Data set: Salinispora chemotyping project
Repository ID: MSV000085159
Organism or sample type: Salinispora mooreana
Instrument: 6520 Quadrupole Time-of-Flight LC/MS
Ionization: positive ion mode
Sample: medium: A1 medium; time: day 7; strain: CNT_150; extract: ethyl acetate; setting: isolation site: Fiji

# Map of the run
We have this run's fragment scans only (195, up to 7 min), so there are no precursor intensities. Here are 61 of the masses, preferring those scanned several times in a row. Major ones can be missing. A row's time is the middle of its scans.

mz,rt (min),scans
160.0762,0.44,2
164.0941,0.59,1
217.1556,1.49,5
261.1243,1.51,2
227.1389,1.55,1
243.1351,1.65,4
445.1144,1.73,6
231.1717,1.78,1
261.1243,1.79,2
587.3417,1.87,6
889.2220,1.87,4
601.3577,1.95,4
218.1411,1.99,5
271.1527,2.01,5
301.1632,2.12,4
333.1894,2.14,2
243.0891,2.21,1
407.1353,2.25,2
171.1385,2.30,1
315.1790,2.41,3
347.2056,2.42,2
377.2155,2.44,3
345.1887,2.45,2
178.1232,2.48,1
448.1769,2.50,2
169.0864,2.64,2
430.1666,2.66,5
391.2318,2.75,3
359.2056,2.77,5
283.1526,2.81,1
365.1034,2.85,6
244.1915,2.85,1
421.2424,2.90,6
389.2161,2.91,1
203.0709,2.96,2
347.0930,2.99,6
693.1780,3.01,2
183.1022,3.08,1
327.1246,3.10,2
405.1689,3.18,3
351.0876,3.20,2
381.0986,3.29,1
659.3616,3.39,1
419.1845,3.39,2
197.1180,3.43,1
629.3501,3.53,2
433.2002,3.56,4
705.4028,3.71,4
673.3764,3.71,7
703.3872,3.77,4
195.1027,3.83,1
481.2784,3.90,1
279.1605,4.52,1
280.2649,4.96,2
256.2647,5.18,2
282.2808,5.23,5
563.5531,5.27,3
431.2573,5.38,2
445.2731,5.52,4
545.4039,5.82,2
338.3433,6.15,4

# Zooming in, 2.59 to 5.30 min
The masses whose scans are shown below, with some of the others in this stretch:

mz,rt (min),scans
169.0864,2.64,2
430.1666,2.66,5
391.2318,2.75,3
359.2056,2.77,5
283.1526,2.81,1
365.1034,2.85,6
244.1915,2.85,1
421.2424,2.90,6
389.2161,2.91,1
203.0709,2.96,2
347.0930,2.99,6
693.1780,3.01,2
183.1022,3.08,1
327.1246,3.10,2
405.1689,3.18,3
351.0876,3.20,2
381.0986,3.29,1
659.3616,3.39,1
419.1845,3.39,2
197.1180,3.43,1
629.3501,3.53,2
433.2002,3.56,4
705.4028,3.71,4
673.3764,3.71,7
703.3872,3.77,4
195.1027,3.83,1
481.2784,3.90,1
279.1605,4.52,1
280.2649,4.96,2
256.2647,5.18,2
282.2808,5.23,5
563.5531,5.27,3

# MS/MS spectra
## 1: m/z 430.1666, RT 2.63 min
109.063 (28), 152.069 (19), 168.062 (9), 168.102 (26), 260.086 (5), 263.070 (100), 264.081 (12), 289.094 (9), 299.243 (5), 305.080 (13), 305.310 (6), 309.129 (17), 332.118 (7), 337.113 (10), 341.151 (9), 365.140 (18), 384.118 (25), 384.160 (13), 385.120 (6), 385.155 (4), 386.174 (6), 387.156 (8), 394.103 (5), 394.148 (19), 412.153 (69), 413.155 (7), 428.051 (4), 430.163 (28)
Mass differences fit H2O to 412.153, CH2O2 to 384.160. Ion formula probably C26H24NO5+.

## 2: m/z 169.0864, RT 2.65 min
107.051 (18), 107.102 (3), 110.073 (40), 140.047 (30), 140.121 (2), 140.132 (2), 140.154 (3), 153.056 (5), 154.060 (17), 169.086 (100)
Likely formula C9H12O3 ([M+H]+, ion C9H13O3+).
Candidates for C9H12O3 [M+H]+, with the chance of each: CCCc1occc(=O)c1OC (in silico) (0.07); 3-hydroxy-6-methyl-2-propylpyran-4-one, CCCc1oc(C)cc(=O)c1O (0.05); 2-ethyl-5-methoxybenzene-1,4-diol, CCc1cc(O)c(OC)cc1O (in silico) (0.03); something else (0.85)

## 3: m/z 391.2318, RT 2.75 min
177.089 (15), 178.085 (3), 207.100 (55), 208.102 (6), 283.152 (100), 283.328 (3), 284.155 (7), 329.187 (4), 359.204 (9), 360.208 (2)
Putatively Hexa(methoxymethyl)melamine (C15H30N6O6, [M+H]+): c1(N(COC)COC)nc(N(COC)COC)nc(N(COC)COC)n1. Class: Organic nitrogen compounds > Organonitrogen compounds.

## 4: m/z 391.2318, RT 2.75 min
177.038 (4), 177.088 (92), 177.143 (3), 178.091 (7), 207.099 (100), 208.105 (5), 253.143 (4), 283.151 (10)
C15H30N6O6, seen as [M+H]+. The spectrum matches Hexa(methoxymethyl)melamine, COCN(COC)c1nc(N(COC)COC)nc(N(COC)COC)n1 (MSI level 2). Stereochemistry is not determined. Compound class: Organic nitrogen compounds > Organonitrogen compounds.

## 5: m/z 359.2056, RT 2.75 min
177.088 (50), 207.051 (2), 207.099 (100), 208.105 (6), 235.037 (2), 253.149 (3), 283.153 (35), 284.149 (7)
The ion is C14H27N6O5+. Class: Organonitrogen compounds.

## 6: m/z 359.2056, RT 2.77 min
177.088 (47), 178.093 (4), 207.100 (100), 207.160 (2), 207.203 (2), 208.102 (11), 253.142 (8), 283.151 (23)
The ion is C14H27N6O5+. Class: Organonitrogen compounds.

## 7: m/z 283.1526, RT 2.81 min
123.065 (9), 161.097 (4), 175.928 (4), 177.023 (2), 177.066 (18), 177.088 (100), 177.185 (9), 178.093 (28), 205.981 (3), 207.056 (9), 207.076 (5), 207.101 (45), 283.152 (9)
Not annotated.

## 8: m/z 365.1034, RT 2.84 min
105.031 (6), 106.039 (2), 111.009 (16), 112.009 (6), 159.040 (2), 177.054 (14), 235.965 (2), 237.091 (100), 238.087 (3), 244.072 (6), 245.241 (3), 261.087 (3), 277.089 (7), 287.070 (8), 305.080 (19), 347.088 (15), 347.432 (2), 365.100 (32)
Mass differences fit C2H4O2 to 305.080. Ion formula probably C21H17O6+.
Candidates for C21H16O6 [M+H]+, with the chance of each: Wailupemycin D, O=C1CC(O)(c2ccccc2)C(c2cc(O)cc(=O)o2)c2cccc(O)c21 (0.19); something else (0.81)

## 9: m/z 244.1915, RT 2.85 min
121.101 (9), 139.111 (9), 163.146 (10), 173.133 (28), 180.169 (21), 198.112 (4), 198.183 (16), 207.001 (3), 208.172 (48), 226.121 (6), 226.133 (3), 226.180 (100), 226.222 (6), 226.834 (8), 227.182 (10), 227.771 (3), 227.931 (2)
Mass differences fit H2O to 226.180. Ion formula probably C13H26NO3+. A better scan would help confirm this.

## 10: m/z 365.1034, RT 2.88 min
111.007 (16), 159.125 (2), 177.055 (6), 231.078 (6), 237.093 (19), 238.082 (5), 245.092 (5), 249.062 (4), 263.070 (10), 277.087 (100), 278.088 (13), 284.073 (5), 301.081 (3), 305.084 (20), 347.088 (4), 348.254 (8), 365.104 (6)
The ion is C21H17O6+.
Candidates for C21H16O6 [M+H]+, with the chance of each: CC(=O)OCc1coc2c1C(=O)C(=O)c1c-2ccc2c1C=CC(=O)C2(C)C (0.11); something else (0.89)

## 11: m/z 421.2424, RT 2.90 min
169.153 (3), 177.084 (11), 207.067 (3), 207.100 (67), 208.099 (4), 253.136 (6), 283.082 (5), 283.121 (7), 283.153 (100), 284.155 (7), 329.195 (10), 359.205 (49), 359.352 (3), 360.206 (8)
Likely COCOCN(COC)c1nc(N(COC)COC)nc(N(COC)COC)n1 (C16H32N6O7, [M+H]+). Class: Organonitrogen compounds.
Candidates for C16H32N6O7 [M+H]+, with the chance of each: COCOCN(COC)c1nc(N(COC)COC)nc(N(COC)COC)n1 (0.74); something else (0.26)

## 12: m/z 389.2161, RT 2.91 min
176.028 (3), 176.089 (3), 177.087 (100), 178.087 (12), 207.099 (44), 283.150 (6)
Likely formula C15H28N6O6 ([M+H]+, ion C15H29N6O6+).
Candidates for C15H28N6O6 [M+H]+, with the chance of each: COCN(COC)c1nc(N(COC)COC)nc(N2COC(C)OC2)n1 (0.10); COCN(COC)c1nc(N(COC)COC)nc(N(COC)C(C)=O)n1 (in silico) (0.03); something else (0.87)

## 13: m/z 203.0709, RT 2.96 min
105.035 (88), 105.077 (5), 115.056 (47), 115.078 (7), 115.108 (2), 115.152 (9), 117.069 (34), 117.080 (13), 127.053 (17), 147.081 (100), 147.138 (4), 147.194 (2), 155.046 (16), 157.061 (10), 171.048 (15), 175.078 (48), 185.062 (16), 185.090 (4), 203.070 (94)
Mass differences fit C3H2O3 to 117.069. Likely formula C12H10O3 ([M+H]+, ion C12H11O3+).

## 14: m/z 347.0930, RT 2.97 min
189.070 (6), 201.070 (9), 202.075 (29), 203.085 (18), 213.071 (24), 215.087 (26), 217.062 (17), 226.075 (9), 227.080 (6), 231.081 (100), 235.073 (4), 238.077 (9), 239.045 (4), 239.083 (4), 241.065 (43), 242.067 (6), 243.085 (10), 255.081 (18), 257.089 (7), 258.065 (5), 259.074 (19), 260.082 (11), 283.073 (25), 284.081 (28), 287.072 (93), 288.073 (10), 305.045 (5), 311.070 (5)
Mass differences fit C2H4O2 to 287.072. Ion formula probably C18H16FO6+. A better scan would help confirm this.

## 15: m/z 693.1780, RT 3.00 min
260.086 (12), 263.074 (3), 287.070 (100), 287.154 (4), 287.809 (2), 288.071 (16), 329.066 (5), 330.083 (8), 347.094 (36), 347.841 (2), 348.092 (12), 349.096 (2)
Candidate ion formulas, none certain: C30H33N2O17+ 0.11.

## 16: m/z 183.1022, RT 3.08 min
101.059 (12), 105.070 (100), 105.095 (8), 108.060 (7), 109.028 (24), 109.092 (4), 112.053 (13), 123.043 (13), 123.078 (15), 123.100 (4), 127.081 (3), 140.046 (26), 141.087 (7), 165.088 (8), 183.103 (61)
Low-mass fragments fit 105.070 C8H9+. Candidate ion formulas, none certain: C10H15O3+ 0.72. The first would be C10H14O3 as [M+H]+.

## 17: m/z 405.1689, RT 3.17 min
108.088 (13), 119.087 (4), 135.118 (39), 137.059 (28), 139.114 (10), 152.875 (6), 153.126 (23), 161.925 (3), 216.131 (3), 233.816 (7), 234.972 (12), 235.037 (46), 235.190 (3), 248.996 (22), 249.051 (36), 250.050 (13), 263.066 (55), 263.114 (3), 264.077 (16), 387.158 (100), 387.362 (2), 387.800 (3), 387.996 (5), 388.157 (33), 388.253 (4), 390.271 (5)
Mass differences fit H2O to 387.158. Low-mass fragments fit 135.118 C10H15+.

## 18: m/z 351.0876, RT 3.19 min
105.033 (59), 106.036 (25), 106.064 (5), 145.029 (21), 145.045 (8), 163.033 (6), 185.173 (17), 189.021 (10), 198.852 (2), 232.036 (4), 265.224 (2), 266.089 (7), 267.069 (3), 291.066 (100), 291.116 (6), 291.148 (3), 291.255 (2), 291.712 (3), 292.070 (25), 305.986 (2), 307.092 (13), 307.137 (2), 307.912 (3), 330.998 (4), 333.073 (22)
Mass differences fit C2H4O2 to 291.066. Ion formula probably C20H15O6+.
Candidates, with the chance of each: CC(=O)C1(O)Cc2c(O)c3c(c(O)c2C(O)C1)C(=O)c1ccccc1C3=O as [M+H-H2O]+ (0.08); CC(=O)OC1C=CCc2c(O)c3c(c(O)c21)C(=O)c1ccccc1C3=O as [M+H]+ (0.04); something else (0.88)

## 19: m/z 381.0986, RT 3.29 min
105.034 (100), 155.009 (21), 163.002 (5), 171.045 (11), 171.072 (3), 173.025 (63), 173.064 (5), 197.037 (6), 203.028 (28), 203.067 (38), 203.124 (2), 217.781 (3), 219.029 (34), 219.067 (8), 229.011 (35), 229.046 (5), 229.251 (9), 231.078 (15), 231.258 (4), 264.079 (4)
Not annotated.

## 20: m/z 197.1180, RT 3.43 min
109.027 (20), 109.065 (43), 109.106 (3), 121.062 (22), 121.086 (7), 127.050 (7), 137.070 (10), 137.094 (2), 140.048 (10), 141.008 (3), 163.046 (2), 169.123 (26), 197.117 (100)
Mass differences fit CO to 169.123. Likely formula C11H16O3 ([M+H]+, ion C11H17O3+).

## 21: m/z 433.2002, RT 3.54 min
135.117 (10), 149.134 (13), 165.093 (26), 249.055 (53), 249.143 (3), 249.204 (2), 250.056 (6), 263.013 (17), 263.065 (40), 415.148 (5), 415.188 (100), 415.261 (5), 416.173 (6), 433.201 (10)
Mass differences fit H2O to 415.188. Low-mass fragments fit 135.117 C10H15+.

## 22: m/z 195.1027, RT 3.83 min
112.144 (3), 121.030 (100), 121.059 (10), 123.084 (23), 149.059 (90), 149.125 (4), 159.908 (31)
Likely formula C11H14O3 ([M+H]+, ion C11H15O3+). Some main peaks are unassigned, so the spectrum may be mixed.

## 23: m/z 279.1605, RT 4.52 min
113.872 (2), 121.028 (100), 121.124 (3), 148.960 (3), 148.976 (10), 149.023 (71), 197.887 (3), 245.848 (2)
[M+H]+ of C16H22O4; a weak lead is Dibutyl phthalate, CCCCOC(=O)c1ccccc1C(=O)OCCCC or something close to it. Class: Benzene and substituted derivatives.

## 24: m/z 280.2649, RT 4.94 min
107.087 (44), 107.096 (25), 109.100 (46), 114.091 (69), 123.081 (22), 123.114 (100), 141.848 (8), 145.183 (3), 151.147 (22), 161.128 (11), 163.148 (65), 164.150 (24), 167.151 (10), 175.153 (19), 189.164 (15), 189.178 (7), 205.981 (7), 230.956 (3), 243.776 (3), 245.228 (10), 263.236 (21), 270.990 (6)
Mass differences fit NH3 to 263.236. Likely formula C18H33NO ([M+H]+, ion C18H34NO+).

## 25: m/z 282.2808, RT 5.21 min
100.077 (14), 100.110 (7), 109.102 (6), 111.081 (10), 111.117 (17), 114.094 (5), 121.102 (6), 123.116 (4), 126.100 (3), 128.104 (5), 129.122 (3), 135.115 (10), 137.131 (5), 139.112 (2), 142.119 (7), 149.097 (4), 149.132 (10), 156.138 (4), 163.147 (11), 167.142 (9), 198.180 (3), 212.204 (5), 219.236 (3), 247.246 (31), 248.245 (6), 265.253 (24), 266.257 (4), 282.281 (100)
Mass differences fit NH3 to 265.253. The ion is C18H36NO+.

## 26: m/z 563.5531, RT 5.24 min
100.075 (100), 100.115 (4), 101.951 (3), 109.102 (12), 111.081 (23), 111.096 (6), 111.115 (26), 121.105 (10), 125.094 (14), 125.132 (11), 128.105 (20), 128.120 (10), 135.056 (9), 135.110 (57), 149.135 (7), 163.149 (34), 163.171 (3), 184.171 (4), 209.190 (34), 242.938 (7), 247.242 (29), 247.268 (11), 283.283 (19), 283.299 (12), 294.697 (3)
Likely formula C18H35NO ([2M+H]+, ion C36H71N2O2+). Another ion of the same compound would help confirm this.

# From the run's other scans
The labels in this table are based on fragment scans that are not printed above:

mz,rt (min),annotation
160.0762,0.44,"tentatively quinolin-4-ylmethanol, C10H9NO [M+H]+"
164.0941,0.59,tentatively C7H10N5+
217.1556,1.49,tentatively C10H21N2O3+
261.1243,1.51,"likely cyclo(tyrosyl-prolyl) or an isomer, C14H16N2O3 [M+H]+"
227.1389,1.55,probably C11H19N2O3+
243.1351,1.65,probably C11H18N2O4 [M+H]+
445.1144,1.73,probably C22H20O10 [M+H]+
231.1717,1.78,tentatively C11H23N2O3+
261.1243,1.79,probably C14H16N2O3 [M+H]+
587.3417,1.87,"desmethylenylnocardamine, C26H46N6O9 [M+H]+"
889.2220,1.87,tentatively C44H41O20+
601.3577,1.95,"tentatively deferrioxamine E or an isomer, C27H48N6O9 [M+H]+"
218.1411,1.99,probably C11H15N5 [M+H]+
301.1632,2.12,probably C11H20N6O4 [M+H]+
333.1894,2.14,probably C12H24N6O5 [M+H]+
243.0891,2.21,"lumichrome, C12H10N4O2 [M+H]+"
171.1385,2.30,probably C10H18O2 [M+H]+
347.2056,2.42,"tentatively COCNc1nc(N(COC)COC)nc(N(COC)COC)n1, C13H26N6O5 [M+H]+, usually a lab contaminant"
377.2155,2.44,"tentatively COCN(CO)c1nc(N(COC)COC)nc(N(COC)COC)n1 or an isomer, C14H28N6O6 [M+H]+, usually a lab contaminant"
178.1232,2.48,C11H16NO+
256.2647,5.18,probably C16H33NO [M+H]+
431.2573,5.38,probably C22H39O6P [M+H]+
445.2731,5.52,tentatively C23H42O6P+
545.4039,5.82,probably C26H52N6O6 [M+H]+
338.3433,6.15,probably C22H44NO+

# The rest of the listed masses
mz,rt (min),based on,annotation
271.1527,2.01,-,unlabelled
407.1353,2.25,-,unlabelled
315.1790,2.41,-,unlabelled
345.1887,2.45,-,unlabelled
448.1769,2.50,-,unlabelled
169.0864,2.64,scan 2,probably C9H12O3 [M+H]+
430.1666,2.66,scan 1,tentatively C26H24NO5+
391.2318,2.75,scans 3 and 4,"putatively Hexa(methoxymethyl)melamine, C15H30N6O6 [M+H]+, usually a lab contaminant"
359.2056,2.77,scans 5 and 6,C14H27N6O5+
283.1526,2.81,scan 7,unlabelled
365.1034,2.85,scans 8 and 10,tentatively C21H17O6+
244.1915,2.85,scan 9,tentatively C13H26NO3+
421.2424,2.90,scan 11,"likely COCOCN(COC)c1nc(N(COC)COC)nc(N(COC)COC)n1, C16H32N6O7 [M+H]+, usually a lab contaminant"
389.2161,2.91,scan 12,probably C15H28N6O6 [M+H]+
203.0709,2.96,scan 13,probably C12H10O3 [M+H]+
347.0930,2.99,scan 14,tentatively C18H16FO6+
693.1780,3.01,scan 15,unlabelled
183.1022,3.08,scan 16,unlabelled
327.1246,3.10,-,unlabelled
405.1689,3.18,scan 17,unlabelled
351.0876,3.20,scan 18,tentatively C20H15O6+
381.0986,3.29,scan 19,unlabelled
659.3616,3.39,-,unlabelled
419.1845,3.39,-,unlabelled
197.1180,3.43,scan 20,probably C11H16O3 [M+H]+
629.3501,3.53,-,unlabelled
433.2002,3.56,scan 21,unlabelled
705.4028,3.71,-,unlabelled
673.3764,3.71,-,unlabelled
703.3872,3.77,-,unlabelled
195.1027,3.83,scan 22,probably C11H14O3 [M+H]+ (the spectrum may be mixed)
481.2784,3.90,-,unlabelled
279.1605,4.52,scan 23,"tentatively Dibutyl phthalate or an isomer, C16H22O4 [M+H]+, usually a lab contaminant"
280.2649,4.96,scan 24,probably C18H33NO [M+H]+
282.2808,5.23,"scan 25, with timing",probably [M+H]+ of the molecule that gives 563.5531 (C18H35NO)
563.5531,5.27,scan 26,probably C18H35NO [2M+H]+

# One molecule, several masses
- At 5.27 min, 2 masses probably come from one molecule, C18H35NO: 563.5531 [2M+H]+ and 282.2808 [M+H]+.